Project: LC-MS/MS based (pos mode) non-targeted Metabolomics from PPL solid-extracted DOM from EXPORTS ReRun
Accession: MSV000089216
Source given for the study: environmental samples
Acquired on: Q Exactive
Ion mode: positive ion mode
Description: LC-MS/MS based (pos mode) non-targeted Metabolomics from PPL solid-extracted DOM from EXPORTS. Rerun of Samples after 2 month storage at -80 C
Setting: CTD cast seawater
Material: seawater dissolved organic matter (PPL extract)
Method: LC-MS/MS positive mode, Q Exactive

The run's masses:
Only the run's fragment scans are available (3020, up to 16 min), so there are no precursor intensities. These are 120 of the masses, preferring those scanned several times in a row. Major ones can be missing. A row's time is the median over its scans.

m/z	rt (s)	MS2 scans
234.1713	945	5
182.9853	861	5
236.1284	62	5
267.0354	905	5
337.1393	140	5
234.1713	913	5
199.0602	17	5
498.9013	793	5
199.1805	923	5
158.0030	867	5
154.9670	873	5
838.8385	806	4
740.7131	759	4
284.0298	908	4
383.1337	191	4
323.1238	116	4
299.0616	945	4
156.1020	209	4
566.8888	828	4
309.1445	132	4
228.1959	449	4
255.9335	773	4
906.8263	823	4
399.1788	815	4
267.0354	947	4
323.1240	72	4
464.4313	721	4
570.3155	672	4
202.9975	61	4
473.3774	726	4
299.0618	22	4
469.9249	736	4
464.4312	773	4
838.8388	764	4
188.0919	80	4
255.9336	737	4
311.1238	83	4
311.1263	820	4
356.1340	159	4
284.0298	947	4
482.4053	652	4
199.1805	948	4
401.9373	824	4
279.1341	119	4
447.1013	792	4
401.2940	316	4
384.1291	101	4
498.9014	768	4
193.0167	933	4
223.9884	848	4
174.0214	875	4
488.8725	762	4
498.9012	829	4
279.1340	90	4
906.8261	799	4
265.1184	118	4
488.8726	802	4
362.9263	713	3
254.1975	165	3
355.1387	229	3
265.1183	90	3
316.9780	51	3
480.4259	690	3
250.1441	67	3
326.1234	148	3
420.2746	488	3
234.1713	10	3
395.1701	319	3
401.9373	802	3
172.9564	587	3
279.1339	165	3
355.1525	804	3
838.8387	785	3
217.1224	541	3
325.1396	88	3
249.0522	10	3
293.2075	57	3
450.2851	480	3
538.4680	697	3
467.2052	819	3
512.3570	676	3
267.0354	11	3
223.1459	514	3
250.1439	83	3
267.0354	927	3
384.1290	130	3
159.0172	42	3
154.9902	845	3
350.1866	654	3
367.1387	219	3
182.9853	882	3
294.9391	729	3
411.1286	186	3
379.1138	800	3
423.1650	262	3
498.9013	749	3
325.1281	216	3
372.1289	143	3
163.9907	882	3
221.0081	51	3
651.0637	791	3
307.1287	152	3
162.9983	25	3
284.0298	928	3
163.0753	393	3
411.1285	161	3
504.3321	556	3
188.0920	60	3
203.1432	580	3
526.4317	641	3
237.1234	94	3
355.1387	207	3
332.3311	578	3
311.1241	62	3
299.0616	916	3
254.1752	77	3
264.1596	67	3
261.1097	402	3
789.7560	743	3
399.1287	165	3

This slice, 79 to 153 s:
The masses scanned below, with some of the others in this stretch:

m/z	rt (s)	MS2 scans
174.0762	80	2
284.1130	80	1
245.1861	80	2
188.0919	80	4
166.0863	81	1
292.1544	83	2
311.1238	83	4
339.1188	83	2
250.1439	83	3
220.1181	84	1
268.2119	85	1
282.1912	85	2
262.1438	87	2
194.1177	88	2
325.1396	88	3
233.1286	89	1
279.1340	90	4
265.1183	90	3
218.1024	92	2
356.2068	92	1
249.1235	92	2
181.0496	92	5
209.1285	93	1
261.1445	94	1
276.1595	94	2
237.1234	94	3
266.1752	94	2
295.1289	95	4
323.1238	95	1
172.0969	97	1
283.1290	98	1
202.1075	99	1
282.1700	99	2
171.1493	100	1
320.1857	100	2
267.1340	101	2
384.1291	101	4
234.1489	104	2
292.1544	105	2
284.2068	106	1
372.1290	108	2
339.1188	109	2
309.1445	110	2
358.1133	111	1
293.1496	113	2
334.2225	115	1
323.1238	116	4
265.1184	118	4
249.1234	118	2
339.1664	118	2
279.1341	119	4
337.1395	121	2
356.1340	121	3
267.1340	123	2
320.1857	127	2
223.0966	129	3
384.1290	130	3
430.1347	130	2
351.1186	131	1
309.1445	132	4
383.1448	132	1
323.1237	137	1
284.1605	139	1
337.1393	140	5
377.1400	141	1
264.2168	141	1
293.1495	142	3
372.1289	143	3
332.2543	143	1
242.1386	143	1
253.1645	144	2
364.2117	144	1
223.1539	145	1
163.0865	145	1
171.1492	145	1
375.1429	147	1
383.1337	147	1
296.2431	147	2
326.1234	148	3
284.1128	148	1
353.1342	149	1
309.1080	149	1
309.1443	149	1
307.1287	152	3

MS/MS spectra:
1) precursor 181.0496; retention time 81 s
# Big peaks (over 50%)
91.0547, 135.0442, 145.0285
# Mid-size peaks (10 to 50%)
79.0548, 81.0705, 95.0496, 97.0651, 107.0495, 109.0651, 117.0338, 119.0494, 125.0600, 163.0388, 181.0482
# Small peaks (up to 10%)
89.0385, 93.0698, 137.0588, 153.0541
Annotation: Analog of Cantharidin (CC12C(=O)OC(=O)C1(C)C1CCC2O1); mass difference -16.0313, -CH4. That gives C9H8O4 ([M+H]+). The formula is firmer than the structure.
Peaks: 79.0548 = C6H7+ (C3H2O4 lost) | 81.0705 = C6H9+ (C3O4 lost) | 89.0385 = C7H5+ (C2H4O4 lost) | 91.0547 = C7H7+ (C2H2O4 lost) | 93.0698 = C7H9+ (C2O4 lost) | 95.0496 = C6H7O+ (C3H2O3 lost) | 107.0495 = C7H7O+ (C2H2O3 lost) | 109.0651 = C7H9O+ (C2O3 lost) | 117.0338 = C8H5O+ (CH2O2 + H2O lost) | 125.0600 = C7H9O2+ (C2O2 lost) | 135.0442 = C8H7O2+ (CH2O2 lost) | 163.0388 = C9H7O3+ (H2O lost) | 181.0482 = precursor

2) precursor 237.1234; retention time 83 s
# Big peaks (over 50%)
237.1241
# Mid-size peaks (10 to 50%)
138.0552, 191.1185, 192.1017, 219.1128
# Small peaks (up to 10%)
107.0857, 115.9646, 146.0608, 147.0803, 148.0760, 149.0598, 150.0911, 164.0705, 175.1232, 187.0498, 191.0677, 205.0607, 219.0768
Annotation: Composition C12H17N2O3+; not identified further.
Peaks: 107.0857 = C8H11+ (C4H6N2O3 lost) | 138.0552 = C7H8NO2+ (C5H9NO lost) | 146.0608 = C9H8NO+ (C3H9NO2 lost) | 147.0803 = C10H11O+ (C2H6N2O2 lost) | 148.0760 = C9H10NO+ (C3H7NO2 lost) | 149.0598 = C9H9O2+ (C3H8N2O lost) | 150.0911 = C9H12NO+ (C3H5NO2 lost) | 164.0705 = C9H10NO2+ (C3H7NO lost) | 175.1232 = C11H15N2+ (CH2O3 lost) | 191.1185 = C11H15N2O+ (CH2O2 lost) | 192.1017 = C11H14NO2+ (CH3NO lost) | 219.1128 = C12H15N2O2+ (H2O lost) | 237.1241 = precursor

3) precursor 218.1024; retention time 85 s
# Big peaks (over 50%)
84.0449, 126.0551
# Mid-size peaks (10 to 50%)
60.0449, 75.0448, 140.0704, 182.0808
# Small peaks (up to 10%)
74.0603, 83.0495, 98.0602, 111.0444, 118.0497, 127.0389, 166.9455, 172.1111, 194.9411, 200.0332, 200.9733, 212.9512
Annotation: Composition C9H16NO5+; not identified further.
Candidates for C9H17NO6 [M+H-H2O]+, with the chance of each: COCC1OC(O)C(NC(C)=O)C(O)C1O (16%) | COC1C(CO)OC(O)C(NC(C)=O)C1O (5%) | COC1C(O)C(CO)OC(O)C1NC(C)=O (3%) | not listed (76%)
Peaks: 60.0449 = C2H6NO+ (C7H10O4 lost) | 74.0603 = C3H8NO+ (C6H8O4 lost) | 75.0448 = C3H7O2+ (C6H9NO3 lost) | 83.0495 = C5H7O+ (C4H9NO4 lost) | 84.0449 = C4H6NO+ (C5H10O4 lost) | 98.0602 = C5H8NO+ (C4H8O4 lost) | 111.0444 = C6H7O2+ (C3H9NO3 lost) | 118.0497 = C4H8NO3+ (C5H8O2 lost) | 126.0551 = C6H8NO2+ (C3H8O3 lost) | 127.0389 = C6H7O3+ (C3H9NO2 lost) | 140.0704 = C7H10NO2+ (C2H6O3 lost) | 182.0808 = C9H12NO3+ (2 H2O lost)

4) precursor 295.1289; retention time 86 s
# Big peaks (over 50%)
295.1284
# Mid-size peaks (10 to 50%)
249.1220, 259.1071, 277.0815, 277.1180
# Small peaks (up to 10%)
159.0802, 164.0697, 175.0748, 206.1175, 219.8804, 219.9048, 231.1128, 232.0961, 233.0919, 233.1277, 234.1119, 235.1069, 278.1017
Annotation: C14H19N2O5+; most likely C14H18N2O5 as [M+H]+. No structure assigned.

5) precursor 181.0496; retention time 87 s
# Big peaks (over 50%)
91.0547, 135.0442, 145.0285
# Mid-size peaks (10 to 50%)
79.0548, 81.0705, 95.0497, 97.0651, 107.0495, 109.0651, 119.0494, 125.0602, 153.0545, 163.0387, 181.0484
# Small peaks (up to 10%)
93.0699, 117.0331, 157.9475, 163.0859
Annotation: Level 3: related to the [M+H]+ ion of Cantharidin, CC12C(=O)OC(=O)C1(C)C1CCC2O1, with -CH4 (-16.0313 Da). Likely C9H8O4, observed as [M+H]+. The scaffold is a hypothesis.
Peaks: 79.0548 = C6H7+ (C3H2O4 lost) | 81.0705 = C6H9+ (C3O4 lost) | 91.0547 = C7H7+ (C2H2O4 lost) | 93.0699 = C7H9+ (C2O4 lost) | 95.0497 = C6H7O+ (C3H2O3 lost) | 107.0495 = C7H7O+ (C2H2O3 lost) | 109.0651 = C7H9O+ (C2O3 lost) | 117.0331 = C8H5O+ (CH2O2 + H2O lost) | 125.0602 = C7H9O2+ (C2O2 lost) | 135.0442 = C8H7O2+ (CH2O2 lost) | 153.0545 = C8H9O3+ (CO lost) | 163.0387 = C9H7O3+ (H2O lost) | 181.0484 = precursor

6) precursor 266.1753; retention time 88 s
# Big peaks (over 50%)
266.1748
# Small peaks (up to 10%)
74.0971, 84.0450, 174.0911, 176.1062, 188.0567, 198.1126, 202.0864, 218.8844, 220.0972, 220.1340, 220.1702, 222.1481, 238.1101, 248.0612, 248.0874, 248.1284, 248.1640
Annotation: Best ion formula, uncertain: C15H24NO3+.

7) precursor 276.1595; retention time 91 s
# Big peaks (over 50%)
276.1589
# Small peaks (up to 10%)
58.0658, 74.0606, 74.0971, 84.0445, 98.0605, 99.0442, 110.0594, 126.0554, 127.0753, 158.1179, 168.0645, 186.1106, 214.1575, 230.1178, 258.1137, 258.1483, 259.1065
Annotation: Composition C16H22NO3+; not identified further.
Candidates for C16H21NO3 [M+H]+, with the chance of each: CCN(CCO)Cc1cc(=O)oc2c(C)c(C)ccc12 (5%) | 1-butyl-6-oxo-2-phenylpiperidine-3-carboxylic acid, CCCCN1C(=O)CCC(C(=O)O)C1c1ccccc1 (3%) | CCN(CCO)Cc1cc(=O)oc2c(C)cc(C)cc12 (3%) | Annotine, CC12CC34C5CCCN3CC=CC4(O)C1CC5OC2=O (3%) | not listed (86%)
Peaks: 58.0658 = C3H8N+ | 74.0606 = C3H8NO+ | 74.0971 = C4H12N+ | 84.0445 = C4H6NO+ (C12H16O2 lost) | 98.0605 = C5H8NO+ (C11H14O2 lost) | 99.0442 = C5H7O2+ (C11H15NO lost) | 126.0554 = C6H8NO2+ (C10H14O lost) | 127.0753 = C7H11O2+ (C9H11NO lost) | 158.1179 = C8H16NO2+ (C8H6O lost) | 230.1178 = C14H16NO2+ (C2H6O lost) | 276.1589 = precursor

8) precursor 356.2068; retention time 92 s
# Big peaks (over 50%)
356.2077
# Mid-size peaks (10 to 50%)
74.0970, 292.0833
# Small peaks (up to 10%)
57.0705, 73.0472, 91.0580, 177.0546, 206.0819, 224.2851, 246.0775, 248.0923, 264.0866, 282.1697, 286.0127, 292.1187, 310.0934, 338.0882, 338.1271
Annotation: Probably not a sample metabolite as such: calcium adduct ion, CaC12H34N3O6+.

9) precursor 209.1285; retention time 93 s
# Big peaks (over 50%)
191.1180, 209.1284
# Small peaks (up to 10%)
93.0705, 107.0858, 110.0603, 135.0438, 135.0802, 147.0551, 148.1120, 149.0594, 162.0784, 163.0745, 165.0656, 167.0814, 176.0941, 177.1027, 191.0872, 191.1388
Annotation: Composition C11H17N2O2+; not identified further.
Peaks: 110.0603 = C6H8NO+ (C5H9NO lost) | 148.1120 = C10H14N+ (CH3NO2 lost) | 165.0656 = C8H9N2O2+ (C3H8 lost) | 191.1180 = C11H15N2O+ (H2O lost) | 209.1284 = precursor

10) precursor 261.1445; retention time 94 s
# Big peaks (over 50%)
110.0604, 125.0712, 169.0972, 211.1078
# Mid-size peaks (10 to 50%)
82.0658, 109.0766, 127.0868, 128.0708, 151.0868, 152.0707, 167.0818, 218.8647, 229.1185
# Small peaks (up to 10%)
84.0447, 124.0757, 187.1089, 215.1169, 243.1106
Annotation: C11H21N2O5+; most likely C11H20N2O5 as [M+H]+. No structure assigned. Class: Organooxygen compounds.
Peaks: 82.0658 = C5H8N+ (C6H13NO5 lost) | 84.0447 = C4H6NO+ (C7H15NO4 lost) | 109.0766 = C6H9N2+ (C5H12O5 lost) | 110.0604 = C6H8NO+ (C5H13NO4 lost) | 124.0757 = C7H10NO+ (C4H11NO4 lost) | 125.0712 = C6H9N2O+ (C5H12O4 lost) | 127.0868 = C6H11N2O+ (C5H10O4 lost) | 128.0708 = C6H10NO2+ (C5H11NO3 lost) | 151.0868 = C8H11N2O+ | 152.0707 = C8H10NO2+ | 167.0818 = C8H11N2O2+ | 169.0972 = C8H13N2O2+ (C3H8O3 lost) | 187.1089 = C8H15N2O3+ (C3H6O2 lost) | 211.1078 = C10H15N2O3+ | 229.1185 = C10H17N2O4+ (CH4O lost)

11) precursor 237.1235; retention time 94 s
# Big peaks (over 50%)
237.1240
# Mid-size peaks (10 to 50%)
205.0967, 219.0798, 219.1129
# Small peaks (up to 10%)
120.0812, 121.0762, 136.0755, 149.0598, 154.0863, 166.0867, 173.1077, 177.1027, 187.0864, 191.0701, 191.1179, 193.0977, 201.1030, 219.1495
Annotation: Composition C12H17N2O3+; not identified further.
Peaks: 120.0812 = C8H10N+ (C4H7NO3 lost) | 121.0762 = C7H9N2+ (C5H8O3 lost) | 136.0755 = C8H10NO+ (C4H7NO2 lost) | 149.0598 = C9H9O2+ (C3H8N2O lost) | 154.0863 = C8H12NO2+ (C4H5NO lost) | 166.0867 = C9H12NO2+ (C3H5NO lost) | 173.1077 = C11H13N2+ (CH2O2 + H2O lost) | 177.1027 = C10H13N2O+ (C2H4O2 lost) | 187.0864 = C11H11N2O+ | 191.0701 = C11H11O3+ (CH6N2 lost) | 191.1179 = C11H15N2O+ (CH2O2 lost) | 193.0977 = C10H13N2O2+ (C2H4O lost) | 201.1030 = C12H13N2O+ (2 H2O lost) | 219.1129 = C12H15N2O2+ (H2O lost) | 237.1240 = precursor

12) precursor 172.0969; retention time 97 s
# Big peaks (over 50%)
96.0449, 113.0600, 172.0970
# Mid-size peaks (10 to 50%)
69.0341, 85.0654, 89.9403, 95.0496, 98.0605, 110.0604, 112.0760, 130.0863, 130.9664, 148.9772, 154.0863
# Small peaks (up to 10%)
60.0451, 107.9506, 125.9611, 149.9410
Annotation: Composition C8H14NO3+; not identified further.
Peaks: 60.0451 = C2H6NO+ (C6H8O2 lost) | 69.0341 = C4H5O+ (C4H9NO2 lost) | 85.0654 = C5H9O+ (C3H5NO2 lost) | 95.0496 = C6H7O+ (C2H7NO2 lost) | 96.0449 = C5H6NO+ (C3H8O2 lost) | 98.0605 = C5H8NO+ (C3H6O2 lost) | 110.0604 = C6H8NO+ (C2H6O2 lost) | 112.0760 = C6H10NO+ (C2H4O2 lost) | 113.0600 = C6H9O2+ (C2H5NO lost) | 130.0863 = C6H12NO2+ (C2H2O lost) | 154.0863 = C8H12NO2+ (H2O lost) | 172.0970 = precursor

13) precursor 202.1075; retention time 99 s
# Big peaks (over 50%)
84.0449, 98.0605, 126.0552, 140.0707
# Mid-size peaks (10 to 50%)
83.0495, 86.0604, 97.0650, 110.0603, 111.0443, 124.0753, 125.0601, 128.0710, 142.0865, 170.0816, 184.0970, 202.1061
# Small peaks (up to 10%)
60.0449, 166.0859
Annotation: Composition C9H16NO4+; not identified further.
Peaks: 60.0449 = C2H6NO+ (C7H10O3 lost) | 83.0495 = C5H7O+ (C4H9NO3 lost) | 84.0449 = C4H6NO+ (C5H10O3 lost) | 86.0604 = C4H8NO+ (C5H8O3 lost) | 97.0650 = C6H9O+ (C3H7NO3 lost) | 98.0605 = C5H8NO+ (C4H8O3 lost) | 110.0603 = C6H8NO+ (C3H8O3 lost) | 111.0443 = C6H7O2+ (C3H9NO2 lost) | 124.0753 = C7H10NO+ (C2H6O3 lost) | 125.0601 = C7H9O2+ (C2H7NO2 lost) | 126.0552 = C6H8NO2+ (C3H8O2 lost) | 128.0710 = C6H10NO2+ (C3H6O2 lost) | 140.0707 = C7H10NO2+ (C2H6O2 lost) | 142.0865 = C7H12NO2+ (C2H4O2 lost) | 166.0859 = C9H12NO2+ (2 H2O lost) | 170.0816 = C8H12NO3+ (CH4O lost) | 184.0970 = C9H14NO3+ (H2O lost) | 202.1061 = precursor

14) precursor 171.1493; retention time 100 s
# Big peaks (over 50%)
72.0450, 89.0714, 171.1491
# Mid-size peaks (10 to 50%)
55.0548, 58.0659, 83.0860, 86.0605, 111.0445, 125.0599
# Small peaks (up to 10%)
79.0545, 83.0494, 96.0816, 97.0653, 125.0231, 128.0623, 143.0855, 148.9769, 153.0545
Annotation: C9H19N2O+; most likely C9H18N2O as [M+H]+. No structure assigned.
Candidates for C9H18N2O [M+H]+, with the chance of each: 3-Cyclohexyl-1,1-dimethylurea, CN(C)C(=O)NC1CCCCC1 (43%) | not listed (57%)
Peaks: 55.0548 = C4H7+ (C5H12N2O lost) | 58.0659 = C3H8N+ (C6H11NO lost) | 72.0450 = C3H6NO+ (C6H13N lost) | 79.0545 = C6H7+ | 83.0494 = C5H7O+ (C4H12N2 lost) | 83.0860 = C6H11+ (C3H8N2O lost) | 86.0605 = C4H8NO+ (C5H11N lost) | 89.0714 = C3H9N2O+ (C6H10 lost) | 96.0816 = C6H10N+ (C3H9NO lost) | 97.0653 = C6H9O+ (C3H10N2 lost) | 171.1491 = precursor

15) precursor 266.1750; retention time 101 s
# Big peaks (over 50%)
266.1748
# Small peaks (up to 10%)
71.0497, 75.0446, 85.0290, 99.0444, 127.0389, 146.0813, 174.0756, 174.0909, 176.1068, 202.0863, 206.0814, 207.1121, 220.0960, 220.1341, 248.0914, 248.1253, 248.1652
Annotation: Composition C15H24NO3+; not identified further.
Peaks: 71.0497 = C4H7O+ (C11H17NO2 lost) | 75.0446 = C3H7O2+ (C12H17NO lost) | 85.0290 = C4H5O2+ (C11H19NO lost) | 99.0444 = C5H7O2+ (C10H17NO lost) | 127.0389 = C6H7O3+ (C9H17N lost) | 146.0813 = C6H12NO3+ (C9H12 lost) | 176.1068 = C11H14NO+ (C4H10O2 lost) | 220.1341 = C13H18NO2+ (C2H6O lost) | 248.1652 = C15H22NO2+ (H2O lost) | 266.1748 = precursor

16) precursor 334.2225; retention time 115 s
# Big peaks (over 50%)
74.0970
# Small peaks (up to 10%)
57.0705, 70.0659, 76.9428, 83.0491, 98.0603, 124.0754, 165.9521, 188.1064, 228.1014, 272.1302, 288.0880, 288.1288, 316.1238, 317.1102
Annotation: Best ion formula, uncertain: C16H32NO6+. Another ion of the same compound would help confirm this.
Peaks: 57.0705 = C4H9+ | 74.0970 = C4H12N+

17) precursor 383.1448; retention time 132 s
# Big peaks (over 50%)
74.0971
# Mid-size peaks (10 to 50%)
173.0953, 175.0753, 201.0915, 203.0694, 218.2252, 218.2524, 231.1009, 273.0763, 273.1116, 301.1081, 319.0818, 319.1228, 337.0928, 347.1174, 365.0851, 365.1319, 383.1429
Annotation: Best ion formula, uncertain: C17H23N2O8+. Another ion of the same compound would help confirm this.

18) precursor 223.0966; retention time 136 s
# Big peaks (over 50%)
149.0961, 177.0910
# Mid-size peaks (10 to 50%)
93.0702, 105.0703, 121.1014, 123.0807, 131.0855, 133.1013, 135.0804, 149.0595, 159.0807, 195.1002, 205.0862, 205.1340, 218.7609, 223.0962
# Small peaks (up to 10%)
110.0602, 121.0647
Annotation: C12H15O4+; most likely C12H14O4 as [M+H]+. No structure assigned.
Peaks: 93.0702 = C7H9+ (C5H6O4 lost) | 105.0703 = C8H9+ (C4H6O4 lost) | 121.0647 = C8H9O+ (C4H6O3 lost) | 121.1014 = C9H13+ (C3H2O4 lost) | 123.0807 = C8H11O+ (C4H4O3 lost) | 131.0855 = C10H11+ (C2H4O4 lost) | 133.1013 = C10H13+ (C2H2O4 lost) | 135.0804 = C9H11O+ (C3H4O3 lost) | 149.0595 = C9H9O2+ (C3H6O2 lost) | 149.0961 = C10H13O+ (C2H2O3 lost) | 159.0807 = C11H11O+ (CH2O2 + H2O lost) | 177.0910 = C11H13O2+ (CH2O2 lost) | 205.0862 = C12H13O3+ (H2O lost) | 223.0962 = precursor

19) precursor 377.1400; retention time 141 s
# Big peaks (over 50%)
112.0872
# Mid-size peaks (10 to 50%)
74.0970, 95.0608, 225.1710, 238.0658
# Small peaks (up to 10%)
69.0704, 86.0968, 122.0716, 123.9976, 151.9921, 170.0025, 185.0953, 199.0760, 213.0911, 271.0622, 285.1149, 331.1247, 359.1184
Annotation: Small ions: 122.0716 C6H8N3+, 112.0872 C5H10N3+, 95.0608 C5H7N2+, 86.0968 C5H12N+, 74.0970 C4H12N+, 69.0704 C5H9+. No confident formula. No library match.

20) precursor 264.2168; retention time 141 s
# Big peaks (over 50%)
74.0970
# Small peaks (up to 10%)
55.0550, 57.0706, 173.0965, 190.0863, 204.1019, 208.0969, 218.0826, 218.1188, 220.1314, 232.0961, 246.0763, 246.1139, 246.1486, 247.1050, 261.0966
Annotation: Best ion formula, uncertain: C13H30NO4+.
Peaks: 57.0706 = C4H9+ | 74.0970 = C4H12N+ (C9H18O4 lost)

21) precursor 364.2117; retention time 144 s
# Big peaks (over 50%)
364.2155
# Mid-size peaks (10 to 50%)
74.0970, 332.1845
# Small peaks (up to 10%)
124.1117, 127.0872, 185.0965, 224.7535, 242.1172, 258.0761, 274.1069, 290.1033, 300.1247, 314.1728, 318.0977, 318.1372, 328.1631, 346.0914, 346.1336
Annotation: Small ions: 127.0872 C6H11N2O+, 74.0970 C4H12N+. No confident formula. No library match.

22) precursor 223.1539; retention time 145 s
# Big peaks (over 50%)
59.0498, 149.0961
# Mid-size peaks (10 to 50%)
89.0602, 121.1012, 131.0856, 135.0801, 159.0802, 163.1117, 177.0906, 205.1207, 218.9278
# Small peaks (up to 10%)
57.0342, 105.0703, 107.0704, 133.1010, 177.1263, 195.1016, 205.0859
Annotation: C10H23O5+; most likely C10H22O5 as [M+H]+. No structure assigned.

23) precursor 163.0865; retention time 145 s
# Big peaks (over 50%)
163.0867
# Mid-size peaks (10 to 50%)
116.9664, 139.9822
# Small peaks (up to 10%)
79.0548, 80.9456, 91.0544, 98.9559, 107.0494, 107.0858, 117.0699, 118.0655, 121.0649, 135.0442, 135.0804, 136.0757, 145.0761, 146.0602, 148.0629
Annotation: Best ion formula, uncertain: C9H11N2O+.

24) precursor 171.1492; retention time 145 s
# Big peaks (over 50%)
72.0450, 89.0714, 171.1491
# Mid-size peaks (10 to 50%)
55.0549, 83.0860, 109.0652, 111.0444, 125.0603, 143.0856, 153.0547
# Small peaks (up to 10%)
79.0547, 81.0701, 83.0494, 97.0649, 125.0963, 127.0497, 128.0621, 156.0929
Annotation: [M+H]+ of C9H18N2O; a weak lead is 3-Cyclohexyl-1,1-dimethylurea, CN(C)C(=O)NC1CCCCC1 or something close to it.
Candidates for C9H18N2O [M+H]+, with the chance of each: 3-Cyclohexyl-1,1-dimethylurea, CN(C)C(=O)NC1CCCCC1 (49%) | not listed (51%)
Peaks: 55.0549 = C4H7+ (C5H12N2O lost) | 72.0450 = C3H6NO+ (C6H13N lost) | 79.0547 = C6H7+ | 81.0701 = C6H9+ (C3H10N2O lost) | 83.0494 = C5H7O+ (C4H12N2 lost) | 83.0860 = C6H11+ (C3H8N2O lost) | 89.0714 = C3H9N2O+ (C6H10 lost) | 97.0649 = C6H9O+ (C3H10N2 lost) | 125.0963 = C8H13O+ (CH6N2 lost) | 171.1491 = precursor

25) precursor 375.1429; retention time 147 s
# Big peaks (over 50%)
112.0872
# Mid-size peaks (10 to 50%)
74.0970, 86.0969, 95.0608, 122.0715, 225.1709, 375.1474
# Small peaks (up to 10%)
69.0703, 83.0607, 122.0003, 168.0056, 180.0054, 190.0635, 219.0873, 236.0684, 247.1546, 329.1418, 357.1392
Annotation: Small ions: 122.0715 C6H8N3+, 112.0872 C5H10N3+, 95.0608 C5H7N2+, 86.0969 C5H12N+, 74.0970 C4H12N+. No confident formula. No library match.

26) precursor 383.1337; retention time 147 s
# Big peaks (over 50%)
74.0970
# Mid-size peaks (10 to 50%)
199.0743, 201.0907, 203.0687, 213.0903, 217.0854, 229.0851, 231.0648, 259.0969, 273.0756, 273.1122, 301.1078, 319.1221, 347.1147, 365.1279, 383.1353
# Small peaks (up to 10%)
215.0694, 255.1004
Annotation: Composition C18H23O9+; not identified further. A better scan would help confirm this.

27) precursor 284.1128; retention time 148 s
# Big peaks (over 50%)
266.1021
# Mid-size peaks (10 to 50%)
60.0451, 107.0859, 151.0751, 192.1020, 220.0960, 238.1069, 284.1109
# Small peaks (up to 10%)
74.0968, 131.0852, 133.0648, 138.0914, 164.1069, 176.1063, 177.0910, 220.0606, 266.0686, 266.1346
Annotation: C13H18NO6+; most likely C13H17NO6 as [M+H]+. No structure assigned.

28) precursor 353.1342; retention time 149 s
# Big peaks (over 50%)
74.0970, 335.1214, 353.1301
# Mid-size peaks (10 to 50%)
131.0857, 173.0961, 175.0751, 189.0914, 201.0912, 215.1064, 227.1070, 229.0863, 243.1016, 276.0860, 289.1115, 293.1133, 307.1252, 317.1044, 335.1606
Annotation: Likely metal adduct ion.

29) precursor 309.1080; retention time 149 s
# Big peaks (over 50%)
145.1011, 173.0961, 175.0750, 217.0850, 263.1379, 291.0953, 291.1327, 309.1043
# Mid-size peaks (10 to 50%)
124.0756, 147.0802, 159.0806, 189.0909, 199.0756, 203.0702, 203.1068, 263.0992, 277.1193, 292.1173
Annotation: C14H17N2O6+; most likely C14H16N2O6 as [M+H]+. No structure assigned. A better scan would help confirm this.
Peaks: 124.0756 = C7H10NO+ (C7H7NO5 lost) | 145.1011 = C11H13+ (C3H4N2O6 lost) | 147.0802 = C10H11O+ (C4H6N2O5 lost) | 159.0806 = C11H11O+ (C3H6N2O5 lost) | 173.0961 = C12H13O+ (C2H4N2O5 lost) | 189.0909 = C12H13O2+ (C2H4N2O4 lost) | 199.0756 = C13H11O2+ (CH6N2O4 lost) | 203.0702 = C12H11O3+ (C2H6N2O3 lost) | 203.1068 = C13H15O2+ (CH2N2O4 lost)

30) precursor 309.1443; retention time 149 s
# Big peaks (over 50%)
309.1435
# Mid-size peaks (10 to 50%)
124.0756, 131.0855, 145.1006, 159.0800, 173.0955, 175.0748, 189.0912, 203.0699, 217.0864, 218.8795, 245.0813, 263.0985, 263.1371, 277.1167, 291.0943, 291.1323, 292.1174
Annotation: No confident formula. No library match.

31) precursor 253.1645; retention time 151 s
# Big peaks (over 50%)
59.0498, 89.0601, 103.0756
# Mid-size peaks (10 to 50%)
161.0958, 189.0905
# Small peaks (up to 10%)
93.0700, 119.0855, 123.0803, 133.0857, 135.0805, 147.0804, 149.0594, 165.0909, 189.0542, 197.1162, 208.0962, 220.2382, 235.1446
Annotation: Best ion formula, uncertain: C11H25O6+. A better scan would help confirm this.
Candidates for C11H24O6 [M+H]+, with the chance of each: 2,5,8,11,14-Pentaoxahexadecan-16-ol, COCCOCCOCCOCCOCCO (11%) | COCCOCCOCOCCOCCOC (3%) | not listed (86%)
Peaks: 59.0498 = C3H7O+ (C8H18O5 lost) | 89.0601 = C4H9O2+ (C7H16O4 lost) | 93.0700 = C7H9+ | 103.0756 = C5H11O2+ (C6H14O4 lost) | 119.0855 = C9H11+ | 123.0803 = C8H11O+ | 133.0857 = C6H13O3+ (C5H12O3 lost) | 135.0805 = C9H11O+ | 165.0909 = C10H13O2+

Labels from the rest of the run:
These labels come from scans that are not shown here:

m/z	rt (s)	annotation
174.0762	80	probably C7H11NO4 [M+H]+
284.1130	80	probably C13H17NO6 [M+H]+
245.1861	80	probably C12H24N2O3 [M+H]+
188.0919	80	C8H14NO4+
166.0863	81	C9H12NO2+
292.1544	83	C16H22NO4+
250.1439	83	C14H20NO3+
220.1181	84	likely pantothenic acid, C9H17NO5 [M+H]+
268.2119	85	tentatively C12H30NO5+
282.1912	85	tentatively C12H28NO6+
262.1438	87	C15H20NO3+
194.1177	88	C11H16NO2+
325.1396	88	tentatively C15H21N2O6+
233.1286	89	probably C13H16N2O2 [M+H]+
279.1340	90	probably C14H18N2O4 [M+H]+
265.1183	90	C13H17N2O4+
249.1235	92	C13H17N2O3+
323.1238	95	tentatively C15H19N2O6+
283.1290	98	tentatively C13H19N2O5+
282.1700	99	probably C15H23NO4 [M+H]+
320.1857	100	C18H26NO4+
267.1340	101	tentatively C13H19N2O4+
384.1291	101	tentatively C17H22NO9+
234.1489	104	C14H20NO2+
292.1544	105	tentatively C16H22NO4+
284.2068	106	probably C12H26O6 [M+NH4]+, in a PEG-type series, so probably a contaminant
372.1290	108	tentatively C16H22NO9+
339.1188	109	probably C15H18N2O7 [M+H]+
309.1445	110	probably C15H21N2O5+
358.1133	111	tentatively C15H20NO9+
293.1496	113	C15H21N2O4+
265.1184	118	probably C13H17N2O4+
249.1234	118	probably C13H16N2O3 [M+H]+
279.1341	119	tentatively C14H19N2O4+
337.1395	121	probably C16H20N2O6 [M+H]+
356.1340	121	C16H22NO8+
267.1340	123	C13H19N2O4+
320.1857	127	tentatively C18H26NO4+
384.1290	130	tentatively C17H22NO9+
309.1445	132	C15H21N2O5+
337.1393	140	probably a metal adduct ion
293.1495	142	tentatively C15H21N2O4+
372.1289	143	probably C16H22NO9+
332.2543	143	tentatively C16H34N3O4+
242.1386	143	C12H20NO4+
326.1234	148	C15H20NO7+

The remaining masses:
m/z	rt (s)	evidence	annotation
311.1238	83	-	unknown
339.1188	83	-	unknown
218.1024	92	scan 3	C9H16NO5+
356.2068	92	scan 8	probably a calcium adduct ion
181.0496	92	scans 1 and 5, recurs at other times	probably C9H8O4 [M+H]+ (perhaps background, or a peak's tail)
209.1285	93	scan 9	C11H17N2O2+
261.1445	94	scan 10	probably C11H20N2O5 [M+H]+
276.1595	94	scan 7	C16H22NO3+
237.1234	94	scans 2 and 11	C12H17N2O3+
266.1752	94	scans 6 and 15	tentatively C15H24NO3+
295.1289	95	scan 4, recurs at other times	probably C14H18N2O5 [M+H]+ (perhaps background, or a peak's tail)
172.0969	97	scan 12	C8H14NO3+
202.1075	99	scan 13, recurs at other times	C9H16NO4+ (perhaps background, or a peak's tail)
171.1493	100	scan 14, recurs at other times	probably C9H18N2O [M+H]+ (perhaps background, or a peak's tail)
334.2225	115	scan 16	tentatively C16H32NO6+
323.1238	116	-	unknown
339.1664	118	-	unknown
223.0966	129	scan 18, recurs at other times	probably C12H14O4 [M+H]+ (perhaps background, or a peak's tail)
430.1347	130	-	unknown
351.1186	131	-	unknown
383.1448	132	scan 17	tentatively C17H23N2O8+
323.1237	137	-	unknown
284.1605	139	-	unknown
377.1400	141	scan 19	unknown
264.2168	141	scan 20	tentatively C13H30NO4+
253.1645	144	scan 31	tentatively C11H25O6+, in a PEG-type series, so probably a contaminant
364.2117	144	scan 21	unknown
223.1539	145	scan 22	probably C10H22O5 [M+H]+
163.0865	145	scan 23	tentatively C9H11N2O+
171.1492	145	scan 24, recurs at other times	tentatively 3-Cyclohexyl-1,1-dimethylurea or an isomer, C9H18N2O [M+H]+ (perhaps background, or a peak's tail)
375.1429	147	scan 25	unknown
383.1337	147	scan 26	probably C18H23O9+
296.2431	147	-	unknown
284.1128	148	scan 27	probably C13H17NO6 [M+H]+
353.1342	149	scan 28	probably a metal adduct ion
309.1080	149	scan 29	probably C14H16N2O6 [M+H]+
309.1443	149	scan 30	unknown
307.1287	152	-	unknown